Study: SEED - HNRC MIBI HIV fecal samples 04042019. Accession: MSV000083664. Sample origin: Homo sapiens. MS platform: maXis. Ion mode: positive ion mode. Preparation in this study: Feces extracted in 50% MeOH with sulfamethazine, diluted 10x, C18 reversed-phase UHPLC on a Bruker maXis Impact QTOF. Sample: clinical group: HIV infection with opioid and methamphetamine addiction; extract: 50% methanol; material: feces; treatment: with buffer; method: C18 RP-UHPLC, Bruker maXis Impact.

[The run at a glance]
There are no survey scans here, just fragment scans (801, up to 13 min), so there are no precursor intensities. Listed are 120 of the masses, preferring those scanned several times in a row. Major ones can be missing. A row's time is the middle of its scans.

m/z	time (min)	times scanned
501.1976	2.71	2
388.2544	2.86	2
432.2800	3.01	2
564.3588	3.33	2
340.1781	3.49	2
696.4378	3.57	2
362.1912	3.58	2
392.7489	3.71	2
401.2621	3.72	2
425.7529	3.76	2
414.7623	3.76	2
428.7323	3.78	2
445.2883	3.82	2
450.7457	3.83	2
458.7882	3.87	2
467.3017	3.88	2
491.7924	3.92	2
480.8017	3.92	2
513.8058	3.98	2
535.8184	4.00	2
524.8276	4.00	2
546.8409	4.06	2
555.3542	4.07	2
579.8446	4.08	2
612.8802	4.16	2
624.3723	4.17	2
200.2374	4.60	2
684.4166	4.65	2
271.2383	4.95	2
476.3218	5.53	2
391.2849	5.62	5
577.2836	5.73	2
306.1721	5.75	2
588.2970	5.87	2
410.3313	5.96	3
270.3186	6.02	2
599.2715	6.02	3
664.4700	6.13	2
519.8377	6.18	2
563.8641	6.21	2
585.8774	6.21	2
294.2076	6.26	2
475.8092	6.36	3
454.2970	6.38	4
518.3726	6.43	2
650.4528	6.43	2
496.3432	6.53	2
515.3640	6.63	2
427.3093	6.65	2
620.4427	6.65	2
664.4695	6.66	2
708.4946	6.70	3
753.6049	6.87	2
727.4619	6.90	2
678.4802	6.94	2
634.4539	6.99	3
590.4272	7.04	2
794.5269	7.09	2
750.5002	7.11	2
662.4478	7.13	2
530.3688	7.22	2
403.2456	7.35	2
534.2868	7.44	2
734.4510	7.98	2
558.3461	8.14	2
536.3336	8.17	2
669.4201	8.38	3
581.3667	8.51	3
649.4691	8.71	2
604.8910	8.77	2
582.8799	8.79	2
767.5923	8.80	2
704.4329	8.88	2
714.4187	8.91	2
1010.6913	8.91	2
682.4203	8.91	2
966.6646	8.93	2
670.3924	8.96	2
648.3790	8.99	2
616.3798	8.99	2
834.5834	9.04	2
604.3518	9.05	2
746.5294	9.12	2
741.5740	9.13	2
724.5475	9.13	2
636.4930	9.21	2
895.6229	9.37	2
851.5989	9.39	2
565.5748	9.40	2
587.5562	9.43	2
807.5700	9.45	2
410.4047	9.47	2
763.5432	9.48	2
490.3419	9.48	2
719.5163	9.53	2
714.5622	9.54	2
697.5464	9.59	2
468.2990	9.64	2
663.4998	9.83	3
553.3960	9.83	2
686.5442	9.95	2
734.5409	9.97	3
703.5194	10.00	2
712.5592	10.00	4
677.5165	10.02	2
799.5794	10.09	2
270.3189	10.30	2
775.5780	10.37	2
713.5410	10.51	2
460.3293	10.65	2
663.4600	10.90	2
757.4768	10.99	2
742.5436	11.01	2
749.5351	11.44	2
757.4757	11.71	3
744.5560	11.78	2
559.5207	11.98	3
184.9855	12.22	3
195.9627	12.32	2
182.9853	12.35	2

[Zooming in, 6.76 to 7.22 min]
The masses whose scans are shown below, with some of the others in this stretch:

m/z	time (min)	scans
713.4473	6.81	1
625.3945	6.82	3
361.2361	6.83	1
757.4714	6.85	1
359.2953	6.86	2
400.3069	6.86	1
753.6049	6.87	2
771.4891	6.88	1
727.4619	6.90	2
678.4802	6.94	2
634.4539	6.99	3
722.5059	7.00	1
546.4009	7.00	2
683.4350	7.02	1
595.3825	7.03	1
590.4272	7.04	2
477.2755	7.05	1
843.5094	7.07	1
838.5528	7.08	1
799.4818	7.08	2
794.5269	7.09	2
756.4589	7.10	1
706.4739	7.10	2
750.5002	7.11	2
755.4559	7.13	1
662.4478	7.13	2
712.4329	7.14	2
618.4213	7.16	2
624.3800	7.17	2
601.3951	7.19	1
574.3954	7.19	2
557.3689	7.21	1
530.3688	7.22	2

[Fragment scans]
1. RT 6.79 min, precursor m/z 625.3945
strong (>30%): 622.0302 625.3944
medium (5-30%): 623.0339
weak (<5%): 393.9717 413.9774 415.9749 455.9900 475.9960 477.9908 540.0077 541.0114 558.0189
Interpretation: Ion formula probably C32H58NaO10+. This ion alone may not settle the call.

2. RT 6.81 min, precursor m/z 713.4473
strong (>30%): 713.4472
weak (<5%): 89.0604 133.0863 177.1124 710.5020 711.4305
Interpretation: Ion C36H66NaO12+, likely [M+Na]+ of C36H66O12; structure open. This ion alone may not settle the call.
Fragment ions:
89.0604 C4H9O2+
177.1124 C8H17O4+
713.4472 precursor

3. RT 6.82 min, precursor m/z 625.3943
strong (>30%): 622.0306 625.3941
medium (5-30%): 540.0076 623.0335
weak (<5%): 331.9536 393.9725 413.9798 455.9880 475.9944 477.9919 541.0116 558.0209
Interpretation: Ion formula probably C32H58NaO10+. This ion alone may not settle the call.

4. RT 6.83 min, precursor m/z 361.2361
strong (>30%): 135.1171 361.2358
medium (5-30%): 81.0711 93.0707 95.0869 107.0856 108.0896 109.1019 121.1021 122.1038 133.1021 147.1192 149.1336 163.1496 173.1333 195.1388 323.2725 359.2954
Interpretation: Ion formula probably C20H34NaO4+. Likely class: Prenol lipids. This scan alone may not settle the call.
Fragment ions:
93.0707 C7H9+
107.0856 C8H11+
109.1019 C8H13+
121.1021 C9H13+
135.1171 C10H15+
149.1336 C11H17+
173.1333 C13H17+
195.1388 C12H19O2+ loss of C8H15NaO2
361.2358 precursor

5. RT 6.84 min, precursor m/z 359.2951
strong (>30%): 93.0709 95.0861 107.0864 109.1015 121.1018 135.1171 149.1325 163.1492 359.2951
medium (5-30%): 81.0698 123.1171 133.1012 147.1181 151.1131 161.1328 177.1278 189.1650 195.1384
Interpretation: Tentatively Lithocholic acid, CC(CCC(=O)O)C1CCC2C3CCC4CC(O)CCC4(C)C3CCC12C (C24H40O3, [M+H-H2O]+). Likely class: Steroids and steroid derivatives.
Chance of each structure for C24H40O3 [M+H-H2O]+:
60% Lithocholic acid, CC(CCC(=O)O)C1CCC2C3CCC4CC(O)CCC4(C)C3CCC12C
4% CC(CCC(=O)O)C1CCC2C3CCC4CCCC(O)C4(C)C3CCC12C
3% 7alpha-Hydroxy-5beta-cholan-24-oic Acid, CC(CCC(=O)O)C1CCC2C3C(O)CC4CCCCC4(C)C3CCC12C
33% something else
Fragment ions:
81.0698 C6H9+
93.0709 C7H9+
95.0861 C7H11+
107.0864 C8H11+
109.1015 C8H13+
121.1018 C9H13+
123.1171 C9H15+
135.1171 C10H15+
147.1181 C11H15+
149.1325 C11H17+
161.1328 C12H17+ loss of C12H22O2
163.1492 C12H19+ loss of C12H20O2
177.1278 C12H17O+ loss of C12H22O
189.1650 C14H21+ loss of C10H18O2
195.1384 C12H19O2+ loss of C12H20
359.2951 precursor

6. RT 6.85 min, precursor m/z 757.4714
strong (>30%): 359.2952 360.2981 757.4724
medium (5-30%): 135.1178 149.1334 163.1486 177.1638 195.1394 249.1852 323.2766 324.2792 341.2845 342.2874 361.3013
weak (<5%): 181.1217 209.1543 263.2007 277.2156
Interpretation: Ion C38H70NaO13+, likely [M+Na]+ of C38H70O13; structure open. This ion alone may not settle the call.
Fragment ions:
135.1178 C10H15+
149.1334 C11H17+
163.1486 C12H19+
177.1638 C13H21+
181.1217 C11H17O2+
209.1543 C13H21O2+
249.1852 C16H25O2+
263.2007 C17H27O2+
277.2156 C18H29O2+
341.2845 C24H37O+
359.2952 C24H39O2+
757.4724 precursor

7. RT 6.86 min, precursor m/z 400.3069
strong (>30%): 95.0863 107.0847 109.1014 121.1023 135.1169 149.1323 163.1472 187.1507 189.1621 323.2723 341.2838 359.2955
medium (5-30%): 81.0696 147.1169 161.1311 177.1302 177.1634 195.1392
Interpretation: Ion formula probably C22H42NO5+. This scan alone may not settle the call.

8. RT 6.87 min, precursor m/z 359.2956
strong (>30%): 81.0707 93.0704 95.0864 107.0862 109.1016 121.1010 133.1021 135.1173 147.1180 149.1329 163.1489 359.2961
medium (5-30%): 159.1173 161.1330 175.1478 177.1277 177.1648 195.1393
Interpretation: Tentatively Lithocholic acid, CC(CCC(=O)O)C1CCC2C3CCC4CC(O)CCC4(C)C3CCC12C (C24H40O3, [M+H-H2O]+). Likely class: Steroids and steroid derivatives.
Chance of each structure for C24H40O3 [M+H-H2O]+:
60% Lithocholic acid, CC(CCC(=O)O)C1CCC2C3CCC4CC(O)CCC4(C)C3CCC12C
4% CC(CCC(=O)O)C1CCC2C3CCC4CCCC(O)C4(C)C3CCC12C
3% 7alpha-Hydroxy-5beta-cholan-24-oic Acid, CC(CCC(=O)O)C1CCC2C3C(O)CC4CCCCC4(C)C3CCC12C
33% something else
Fragment ions:
81.0707 C6H9+
93.0704 C7H9+
95.0864 C7H11+
107.0862 C8H11+
109.1016 C8H13+
121.1010 C9H13+
135.1173 C10H15+
147.1180 C11H15+
149.1329 C11H17+
159.1173 C12H15+
161.1330 C12H17+ loss of C12H22O2
163.1489 C12H19+ loss of C12H20O2
175.1478 C13H19+ loss of C11H20O2
177.1277 C12H17O+ loss of C12H22O
177.1648 C13H21+ loss of C11H18O2
359.2961 precursor

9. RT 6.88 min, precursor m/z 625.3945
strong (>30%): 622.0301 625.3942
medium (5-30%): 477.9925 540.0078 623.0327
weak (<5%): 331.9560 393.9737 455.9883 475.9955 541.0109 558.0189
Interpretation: Ion formula probably C32H58NaO10+. This ion alone may not settle the call. Some main peaks are unassigned, so the spectrum may be mixed.

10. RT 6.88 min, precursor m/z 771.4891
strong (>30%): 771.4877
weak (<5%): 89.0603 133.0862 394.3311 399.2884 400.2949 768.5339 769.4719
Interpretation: Fragments with one fitting formula: 89.0603 C4H9O2+.

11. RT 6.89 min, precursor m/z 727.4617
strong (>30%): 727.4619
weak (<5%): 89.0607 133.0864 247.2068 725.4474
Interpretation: Ion formula probably C37H68NaO12+. This scan alone may not settle the call.
Fragment ions:
89.0607 C4H9O2+
247.2068 C17H27O+
727.4619 precursor

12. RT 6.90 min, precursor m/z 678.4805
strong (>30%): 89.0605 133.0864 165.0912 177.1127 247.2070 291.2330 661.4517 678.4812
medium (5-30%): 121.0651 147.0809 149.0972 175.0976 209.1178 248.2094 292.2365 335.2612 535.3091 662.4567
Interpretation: [M+NH4]+ of C35H64O11; a weak lead is CCCCCCCCCc1ccc(OCCOCCOCCOCCOCCOCCOCCOCCOCCOCCO)cc1 or something close to it.
Chance of each structure for C35H64O11 [M+NH4]+:
27% CCCCCCCCCc1ccc(OCCOCCOCCOCCOCCOCCOCCOCCOCCOCCO)cc1
16% CCCCCCC(C)(C)c1ccc(OCCOCCOCCOCCOCCOCCOCCOCCOCCOCCO)cc1
4% CC(C)CC(C)CC(C)c1ccc(OCCOCCOCCOCCOCCOCCOCCOCCOCCOCCO)cc1
53% something else
Fragment ions:
89.0605 C4H9O2+
121.0651 C8H9O+
147.0809 C10H11O+
149.0972 C10H13O+
165.0912 C10H13O2+
175.0976 C8H15O4+
177.1127 C8H17O4+
209.1178 C12H17O3+
247.2070 C17H27O+
291.2330 C19H31O2+
335.2612 C24H33N+•
661.4517 C35H65O11+ loss of NH3
678.4812 precursor

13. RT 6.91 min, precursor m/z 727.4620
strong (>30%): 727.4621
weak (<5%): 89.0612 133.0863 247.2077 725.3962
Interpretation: Ion formula probably C37H68NaO12+. This ion alone may not settle the call.

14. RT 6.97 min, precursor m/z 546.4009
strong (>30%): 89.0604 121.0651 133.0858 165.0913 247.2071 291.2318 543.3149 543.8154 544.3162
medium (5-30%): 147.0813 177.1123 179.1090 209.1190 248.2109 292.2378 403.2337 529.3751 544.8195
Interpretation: Ion C29H56NO8+, likely [M+NH4]+ of C29H52O8; structure open. Likely class: Phenol ethers.
Chance of each structure for C29H52O8 [M+NH4]+:
44% CCCCCCCCCc1ccc(OCCOCCOCCOCCOCCOCCOCCO)cc1
4% CCCCCCCCCc1ccccc1OCCOCCOCCOCCOCCOCCOCCO
52% something else
Fragment ions:
121.0651 C8H9O+
147.0813 C10H11O+
165.0913 C10H13O2+
247.2071 C17H27O+
291.2318 C19H31O2+
403.2337 C20H35O8+ loss of C9H21N
529.3751 C29H53O8+ loss of NH3

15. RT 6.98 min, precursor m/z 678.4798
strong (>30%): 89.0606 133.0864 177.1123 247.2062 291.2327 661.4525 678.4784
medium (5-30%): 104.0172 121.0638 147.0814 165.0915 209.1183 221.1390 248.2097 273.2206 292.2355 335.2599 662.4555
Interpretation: [M+NH4]+ of C35H64O11; a weak lead is CCCCCCCCCc1ccc(OCCOCCOCCOCCOCCOCCOCCOCCOCCOCCO)cc1 or something close to it.
Chance of each structure for C35H64O11 [M+NH4]+:
27% CCCCCCCCCc1ccc(OCCOCCOCCOCCOCCOCCOCCOCCOCCOCCO)cc1
16% CCCCCCC(C)(C)c1ccc(OCCOCCOCCOCCOCCOCCOCCOCCOCCOCCO)cc1
4% CC(C)CC(C)CC(C)c1ccc(OCCOCCOCCOCCOCCOCCOCCOCCOCCOCCO)cc1
53% something else
Fragment ions:
89.0606 C4H9O2+
147.0814 C10H11O+
165.0915 C10H13O2+
177.1123 C8H17O4+
209.1183 C12H17O3+
221.1390 C10H21O5+
247.2062 C17H27O+
273.2206 C19H29O+
291.2327 C19H31O2+
335.2599 C21H35O3+
661.4525 C35H65O11+ loss of NH3
678.4784 precursor

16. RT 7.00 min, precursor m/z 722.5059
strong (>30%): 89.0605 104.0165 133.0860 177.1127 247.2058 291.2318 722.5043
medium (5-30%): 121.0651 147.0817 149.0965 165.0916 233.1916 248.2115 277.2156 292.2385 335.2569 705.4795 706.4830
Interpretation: [M+NH4]+ of C37H68O12; a weak lead is CCCCCCCCCc1ccc(OCCOCCOCCOCCOCCOCCOCCOCCOCCOCCOCCO)cc1 or something close to it.
Chance of each structure for C37H68O12 [M+NH4]+:
27% CCCCCCCCCc1ccc(OCCOCCOCCOCCOCCOCCOCCOCCOCCOCCOCCO)cc1
14% CCCCCCC(C)(C)c1ccc(OCCOCCOCCOCCOCCOCCOCCOCCOCCOCCOCCO)cc1
3% CCC(C)CCC(CC)c1ccc(OCCOCCOCCOCCOCCOCCOCCOCCOCCOCCOCCO)cc1
56% something else
Fragment ions:
89.0605 C4H9O2+
121.0651 C8H9O+
149.0965 C10H13O+
165.0916 C10H13O2+
177.1127 C8H17O4+
247.2058 C17H27O+
277.2156 C18H29O2+
291.2318 C19H31O2+
705.4795 C37H69O12+ loss of NH3
722.5043 precursor

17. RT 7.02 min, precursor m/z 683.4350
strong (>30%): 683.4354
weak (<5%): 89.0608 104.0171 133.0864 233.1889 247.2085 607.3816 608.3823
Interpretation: Elutes with scan 12, and together they fit one molecule, C35H64O11, as [M+NH4]+ there and [M+Na]+ here. The ion is then C35H64NaO11+.
Fragment ions:
89.0608 C4H9O2+
233.1889 C14H26NaO+
607.3816 C32H56NaO9+ loss of C3H8O2
683.4354 precursor

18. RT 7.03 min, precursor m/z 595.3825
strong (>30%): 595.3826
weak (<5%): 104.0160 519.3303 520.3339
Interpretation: [M+Na]+ of C31H56O9; a weak lead is CCCCCCCCCc1ccc(OCCOCCOCCOCCOCCOCCOCCOCCO)cc1 or something close to it. Likely class: Phenol ethers. This ion alone may not settle the call.
Fragment ions:
519.3303 C28H48NaO7+ loss of C3H8O2
595.3826 precursor

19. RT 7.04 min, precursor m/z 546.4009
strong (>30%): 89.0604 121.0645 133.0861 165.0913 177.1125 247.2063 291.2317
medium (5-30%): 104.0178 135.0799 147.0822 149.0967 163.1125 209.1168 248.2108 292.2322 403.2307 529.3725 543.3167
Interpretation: [M+NH4]+ of C29H52O8; a weak lead is CCCCCCCCCc1ccc(OCCOCCOCCOCCOCCOCCOCCO)cc1 or something close to it. Likely class: Benzene and substituted derivatives.
Chance of each structure for C29H52O8 [M+NH4]+:
22% CCCCCCCCCc1ccc(OCCOCCOCCOCCOCCOCCOCCO)cc1
18% CCCCCCC(C)(C)c1ccc(OCCOCCOCCOCCOCCOCCOCCO)cc1
60% something else
Fragment ions:
121.0645 C8H9O+
135.0799 C9H11O+
149.0967 C10H13O+
163.1125 C11H15O+
165.0913 C10H13O2+
209.1168 C12H17O3+
247.2063 C17H27O+
291.2317 C19H31O2+
529.3725 C29H53O8+ loss of NH3

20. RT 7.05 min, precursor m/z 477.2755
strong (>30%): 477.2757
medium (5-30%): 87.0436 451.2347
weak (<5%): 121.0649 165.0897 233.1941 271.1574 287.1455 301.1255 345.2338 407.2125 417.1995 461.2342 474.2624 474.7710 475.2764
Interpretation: Losses from the precursor: C5H8O4 to 345.2338. Fragments with one fitting formula: 121.0649 C8H9O+, 87.0436 C4H7O2+.

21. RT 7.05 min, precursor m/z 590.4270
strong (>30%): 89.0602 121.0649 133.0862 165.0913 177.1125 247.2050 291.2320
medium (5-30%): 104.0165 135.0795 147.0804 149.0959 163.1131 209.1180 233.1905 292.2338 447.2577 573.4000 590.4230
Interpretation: Comes out with scan 18, and the two masses fit one molecule, C31H56O9, as [M+Na]+ there and [M+NH4]+ here. [M+NH4]+ of C31H56O9; a weak lead is CCCCCCCCCc1ccc(OCCOCCOCCOCCOCCOCCOCCOCCO)cc1 or something close to it. Likely class: Benzene and substituted derivatives.
Chance of each structure for C31H56O9 [M+NH4]+:
19% CCCCCCC(C)(C)c1ccc(OCCOCCOCCOCCOCCOCCOCCOCCO)cc1
19% CCCCCCCCCc1ccc(OCCOCCOCCOCCOCCOCCOCCOCCO)cc1
62% something else
Fragment ions:
121.0649 C8H9O+
147.0804 C10H11O+
149.0959 C10H13O+
165.0913 C10H13O2+
209.1180 C12H17O3+
233.1905 C16H25O+
247.2050 C17H27O+
291.2320 C19H31O2+
573.4000 C31H57O9+ loss of NH3
590.4230 precursor

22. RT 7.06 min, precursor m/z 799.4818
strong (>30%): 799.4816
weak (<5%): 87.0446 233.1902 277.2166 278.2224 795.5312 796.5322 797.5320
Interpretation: Ion C40H72NaO14+, likely [M+Na]+ of C40H72O14; structure open. This ion alone may not settle the call.
Fragment ions:
87.0446 C4H7O2+
233.1902 C16H25O+
277.2166 C18H29O2+
799.4816 precursor

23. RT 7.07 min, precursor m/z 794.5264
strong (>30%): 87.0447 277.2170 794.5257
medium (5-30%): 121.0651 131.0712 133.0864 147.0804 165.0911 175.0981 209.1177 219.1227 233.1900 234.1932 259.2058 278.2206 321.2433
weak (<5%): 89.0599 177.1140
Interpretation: Appears at about the same time as scan 22, and the two masses fit one molecule, C40H72O14, as [M+Na]+ there and [M+NH4]+ here. The ion is then C40H76NO14+.
Chance of each structure for C40H72O14 [M+NH4]+:
28% CCCCCCCCc1ccc(OCCOCCOCCOCCOCCOCCOCCOCCOCCOCCOCCOCCOC(C)=O)cc1
8% CC(=O)OCCOCCOCCOCCOCCOCCOCCOCCOCCOCCOCCOCCOc1ccc(C(C)(C)CC(C)(C)C)cc1 (in silico)
64% something else
Fragment ions:
87.0447 C4H7O2+
89.0599 C4H9O2+
121.0651 C8H9O+
131.0712 C6H11O3+
147.0804 C10H11O+
165.0911 C10H13O2+
209.1177 C12H17O3+
219.1227 C10H19O5+
233.1900 C16H25O+
259.2058 C18H27O+
277.2170 C18H29O2+
321.2433 C20H33O3+
794.5257 precursor

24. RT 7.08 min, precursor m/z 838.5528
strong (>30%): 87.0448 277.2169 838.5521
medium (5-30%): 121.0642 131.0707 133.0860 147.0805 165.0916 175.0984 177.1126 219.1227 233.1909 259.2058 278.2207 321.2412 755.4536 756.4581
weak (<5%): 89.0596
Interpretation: Fragments with one fitting formula: 165.0916 C10H13O2+, 131.0707 C6H11O3+, 89.0596 C4H9O2+, 87.0448 C4H7O2+.

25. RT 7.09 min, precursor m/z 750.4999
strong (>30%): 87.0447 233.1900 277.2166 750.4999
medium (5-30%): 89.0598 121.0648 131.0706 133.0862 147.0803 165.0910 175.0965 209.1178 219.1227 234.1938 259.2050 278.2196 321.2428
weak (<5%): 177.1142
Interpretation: [M+NH4]+ of C38H68O13; a weak lead is CCCCCCCCc1ccc(OCCOCCOCCOCCOCCOCCOCCOCCOCCOCCOCCOC(C)=O)cc1 or something close to it.
Fragment ions:
87.0447 C4H7O2+
89.0598 C4H9O2+
121.0648 C8H9O+
131.0706 C6H11O3+
147.0803 C10H11O+
165.0910 C10H13O2+
175.0965 C8H15O4+
209.1178 C12H17O3+
219.1227 C10H19O5+
233.1900 C16H25O+
259.2050 C18H27O+
277.2166 C18H29O2+
321.2428 C20H33O3+
750.4999 precursor

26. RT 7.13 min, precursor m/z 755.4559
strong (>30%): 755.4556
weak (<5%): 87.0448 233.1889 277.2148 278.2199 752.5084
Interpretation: Comes out with scan 25, and the two masses fit one molecule, C38H68O13, as [M+NH4]+ there and [M+Na]+ here. The ion is then C38H68NaO13+.
Fragment ions:
87.0448 C4H7O2+
233.1889 C14H26NaO+
277.2148 C16H30NaO2+
755.4556 precursor

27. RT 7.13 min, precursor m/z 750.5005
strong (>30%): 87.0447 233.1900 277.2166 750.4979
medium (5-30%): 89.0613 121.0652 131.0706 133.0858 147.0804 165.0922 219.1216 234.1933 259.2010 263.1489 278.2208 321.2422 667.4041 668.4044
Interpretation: [M+NH4]+ of C38H68O13; a weak lead is CCCCCCCCc1ccc(OCCOCCOCCOCCOCCOCCOCCOCCOCCOCCOCCOC(C)=O)cc1 or something close to it.
Fragment ions:
87.0447 C4H7O2+
121.0652 C8H9O+
131.0706 C6H11O3+
147.0804 C10H11O+
165.0922 C10H13O2+
233.1900 C16H25O+
263.1489 C12H23O6+
277.2166 C18H29O2+
321.2422 C20H33O3+
750.4979 precursor

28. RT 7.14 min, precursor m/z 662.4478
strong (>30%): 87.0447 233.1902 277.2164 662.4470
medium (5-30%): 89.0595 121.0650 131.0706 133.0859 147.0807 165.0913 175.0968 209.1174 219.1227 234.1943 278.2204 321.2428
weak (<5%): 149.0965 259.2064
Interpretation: [M+NH4]+ of C34H60O11; a weak lead is CCCCCCCCc1ccc(OCCOCCOCCOCCOCCOCCOCCOCCOCCOC(C)=O)cc1 or something close to it.
Chance of each structure for C34H60O11 [M+NH4]+:
22% CCCCCCCCc1ccc(OCCOCCOCCOCCOCCOCCOCCOCCOCCOC(C)=O)cc1
6% CC(=O)OCCOCCOCCOCCOCCOCCOCCOCCOCCOc1ccc(C(C)(C)CC(C)(C)C)cc1 (in silico)
72% something else
Fragment ions:
87.0447 C4H7O2+
89.0595 C4H9O2+
121.0650 C8H9O+
131.0706 C6H11O3+
147.0807 C10H11O+
149.0965 C10H13O+
165.0913 C10H13O2+
175.0968 C8H15O4+
209.1174 C12H17O3+
219.1227 C10H19O5+
233.1902 C16H25O+
259.2064 C18H27O+
277.2164 C18H29O2+
321.2428 C20H33O3+
662.4470 precursor

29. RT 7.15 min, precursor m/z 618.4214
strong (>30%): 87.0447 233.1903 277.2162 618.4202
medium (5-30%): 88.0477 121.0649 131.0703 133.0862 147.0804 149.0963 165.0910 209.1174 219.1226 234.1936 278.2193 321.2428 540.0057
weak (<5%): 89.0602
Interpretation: [M+NH4]+ of C32H56O10; a weak lead is CCCCCCCCc1ccc(OCCOCCOCCOCCOCCOCCOCCOCCOC(C)=O)cc1 or something close to it.
Chance of each structure for C32H56O10 [M+NH4]+:
28% CCCCCCCCc1ccc(OCCOCCOCCOCCOCCOCCOCCOCCOC(C)=O)cc1
11% CC(=O)OCCOCCOCCOCCOCCOCCOCCOCCOc1ccc(C(C)(C)CC(C)(C)C)cc1 (in silico)
61% something else
Fragment ions:
87.0447 C4H7O2+
89.0602 C4H9O2+
121.0649 C8H9O+
131.0703 C6H11O3+
147.0804 C10H11O+
149.0963 C10H13O+
165.0910 C10H13O2+
209.1174 C12H17O3+
219.1226 C10H19O5+
233.1903 C16H25O+
277.2162 C18H29O2+
321.2428 C20H33O3+
618.4202 precursor

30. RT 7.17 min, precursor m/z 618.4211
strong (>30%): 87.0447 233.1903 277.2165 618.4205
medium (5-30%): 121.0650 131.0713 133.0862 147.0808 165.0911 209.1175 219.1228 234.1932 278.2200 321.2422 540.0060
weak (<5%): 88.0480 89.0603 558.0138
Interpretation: [M+NH4]+ of C32H56O10; a weak lead is CCCCCCCCc1ccc(OCCOCCOCCOCCOCCOCCOCCOCCOC(C)=O)cc1 or something close to it.
Chance of each structure for C32H56O10 [M+NH4]+:
28% CCCCCCCCc1ccc(OCCOCCOCCOCCOCCOCCOCCOCCOC(C)=O)cc1
11% CC(=O)OCCOCCOCCOCCOCCOCCOCCOCCOc1ccc(C(C)(C)CC(C)(C)C)cc1 (in silico)
61% something else
Fragment ions:
87.0447 C4H7O2+
89.0603 C4H9O2+
121.0650 C8H9O+
131.0713 C6H11O3+
147.0808 C10H11O+
165.0911 C10H13O2+
209.1175 C12H17O3+
219.1228 C10H19O5+
233.1903 C16H25O+
277.2165 C18H29O2+
321.2422 C20H33O3+
618.4205 precursor

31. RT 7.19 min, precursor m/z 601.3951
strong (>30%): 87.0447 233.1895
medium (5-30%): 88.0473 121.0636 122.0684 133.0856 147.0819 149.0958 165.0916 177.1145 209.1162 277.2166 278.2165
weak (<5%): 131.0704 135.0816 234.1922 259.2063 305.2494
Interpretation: Comes out with scan 29, and the two masses fit one molecule, C32H56O10, as [M+NH4]+ there and [M+H]+ here. Tentatively CCCCCCCCc1ccc(OCCOCCOCCOCCOCCOCCOCCOCCOC(C)=O)cc1 (C32H56O10, [M+H]+). Likely class: Phenol ethers.
Chance of each structure for C32H56O10 [M+H]+:
61% CCCCCCCCc1ccc(OCCOCCOCCOCCOCCOCCOCCOCCOC(C)=O)cc1
3% CCCCCCCCc1ccc(OCCOCCOCCOCCOCCOCCOCCOCCC(=O)OC)cc1
36% something else
Fragment ions:
87.0447 C4H7O2+
131.0704 C6H11O3+
135.0816 C9H11O+
149.0958 C10H13O+
165.0916 C10H13O2+
233.1895 C16H25O+
259.2063 C18H27O+
277.2166 C18H29O2+
305.2494 C20H33O2+

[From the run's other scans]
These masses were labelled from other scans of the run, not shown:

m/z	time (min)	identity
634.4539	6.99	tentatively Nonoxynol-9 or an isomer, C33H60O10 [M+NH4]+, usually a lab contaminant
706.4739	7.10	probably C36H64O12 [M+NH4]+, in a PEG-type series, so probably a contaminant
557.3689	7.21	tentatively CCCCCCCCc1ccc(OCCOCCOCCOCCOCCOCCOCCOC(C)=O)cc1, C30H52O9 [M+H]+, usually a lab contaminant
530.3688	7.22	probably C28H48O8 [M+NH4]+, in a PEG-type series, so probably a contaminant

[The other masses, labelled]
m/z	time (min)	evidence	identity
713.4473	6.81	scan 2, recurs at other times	probably C36H66O12 [M+Na]+ (perhaps background, or a peak's tail)
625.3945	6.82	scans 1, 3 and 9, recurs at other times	tentatively C32H58NaO10+ (perhaps background, or a peak's tail)
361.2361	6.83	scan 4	tentatively C20H34NaO4+
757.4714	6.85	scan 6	probably C38H70O13 [M+Na]+
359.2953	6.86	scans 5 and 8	tentatively Lithocholic acid, C24H40O3 [M+H-H2O]+
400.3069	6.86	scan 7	tentatively C22H42NO5+, in a PEG-type series, so probably a contaminant
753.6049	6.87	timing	probably [2M+H]+ of the molecule that gives 359.2953 (tentatively Lithocholic acid)
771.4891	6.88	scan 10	unlabelled
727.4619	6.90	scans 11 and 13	tentatively C37H68NaO12+
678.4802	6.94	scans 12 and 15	tentatively CCCCCCCCCc1ccc(OCCOCCOCCOCCOCCOCCOCCOCCOCCOCCO)cc1 or an isomer, C35H64O11 [M+NH4]+, usually a lab contaminant
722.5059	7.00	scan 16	tentatively CCCCCCCCCc1ccc(OCCOCCOCCOCCOCCOCCOCCOCCOCCOCCOCCO)cc1 or an isomer, C37H68O12 [M+NH4]+, usually a lab contaminant
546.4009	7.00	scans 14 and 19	tentatively CCCCCCCCCc1ccc(OCCOCCOCCOCCOCCOCCOCCO)cc1 or an isomer, C29H52O8 [M+NH4]+, usually a lab contaminant
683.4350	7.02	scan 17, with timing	probably [M+Na]+ of the molecule that gives 678.4802 (C35H64O11), usually a lab contaminant
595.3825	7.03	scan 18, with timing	probably [M+Na]+ of the molecule that gives 590.4272 (tentatively CCCCCCCCCc1ccc(OCCOCCOCCOCCOCCOCCOCCOCCO)cc1 or an isomer), usually a lab contaminant
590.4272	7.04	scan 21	tentatively CCCCCCCCCc1ccc(OCCOCCOCCOCCOCCOCCOCCOCCO)cc1 or an isomer, C31H56O9 [M+NH4]+, usually a lab contaminant
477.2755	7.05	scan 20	unlabelled
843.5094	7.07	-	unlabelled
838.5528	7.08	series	likely an ethoxylated polymer, in a series with steps of C2H4O
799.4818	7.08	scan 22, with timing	probably [M+Na]+ of the molecule that gives 794.5269 (C40H72O14), in a PEG-type series, so probably a contaminant
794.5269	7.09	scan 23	probably C40H72O14 [M+NH4]+, in a PEG-type series, so probably a contaminant
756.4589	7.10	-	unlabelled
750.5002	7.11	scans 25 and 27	tentatively CCCCCCCCc1ccc(OCCOCCOCCOCCOCCOCCOCCOCCOCCOCCOCCOC(C)=O)cc1 or an isomer, C38H68O13 [M+NH4]+, usually a lab contaminant
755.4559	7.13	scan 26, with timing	probably [M+Na]+ of the molecule that gives 750.5002 (C38H68O13), usually a lab contaminant
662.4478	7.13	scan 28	tentatively CCCCCCCCc1ccc(OCCOCCOCCOCCOCCOCCOCCOCCOCCOC(C)=O)cc1 or an isomer, C34H60O11 [M+NH4]+, usually a lab contaminant
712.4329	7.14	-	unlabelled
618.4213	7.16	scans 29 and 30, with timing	probably [M+NH4]+ of the molecule that gives 601.3951 (C32H56O10), usually a lab contaminant
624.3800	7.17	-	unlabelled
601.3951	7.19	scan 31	tentatively CCCCCCCCc1ccc(OCCOCCOCCOCCOCCOCCOCCOCCOC(C)=O)cc1, C32H56O10 [M+H]+, usually a lab contaminant
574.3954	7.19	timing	probably [M+NH4]+ of the molecule that gives 557.3689 (C30H52O9), usually a lab contaminant

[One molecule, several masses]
- At 6.86 min, 2 masses probably come from one molecule, tentatively Lithocholic acid (C24H40O3): 359.2953 [M+H-H2O]+ and 753.6049 [2M+H]+.
- At 6.94 min, 2 masses probably come from one molecule, tentatively CCCCCCCCCc1ccc(OCCOCCOCCOCCOCCOCCOCCOCCOCCOCCO)cc1 or an isomer (C35H64O11), usually a lab contaminant: 678.4802 [M+NH4]+ and 683.4350 [M+Na]+.
- At 7.04 min, 2 masses probably come from one molecule, tentatively CCCCCCCCCc1ccc(OCCOCCOCCOCCOCCOCCOCCOCCO)cc1 or an isomer (C31H56O9), usually a lab contaminant: 590.4272 [M+NH4]+ and 595.3825 [M+Na]+.
- At 7.09 min, 2 masses probably come from one molecule, C40H72O14, in a PEG-type series, so probably a contaminant: 794.5269 [M+NH4]+ and 799.4818 [M+Na]+.
- At 7.11 min, 2 masses probably come from one molecule, tentatively CCCCCCCCc1ccc(OCCOCCOCCOCCOCCOCCOCCOCCOCCOCCOCCOC(C)=O)cc1 or an isomer (C38H68O13), usually a lab contaminant: 750.5002 [M+NH4]+ and 755.4559 [M+Na]+.
- At 7.19 min, 2 masses probably come from one molecule, tentatively CCCCCCCCc1ccc(OCCOCCOCCOCCOCCOCCOCCOCCOC(C)=O)cc1 (C32H56O10), usually a lab contaminant: 601.3951 [M+H]+ and 618.4213 [M+NH4]+.
- At 7.21 min, 2 masses probably come from one molecule, tentatively CCCCCCCCc1ccc(OCCOCCOCCOCCOCCOCCOCCOC(C)=O)cc1 (C30H52O9), usually a lab contaminant: 557.3689 [M+H]+ and 574.3954 [M+NH4]+.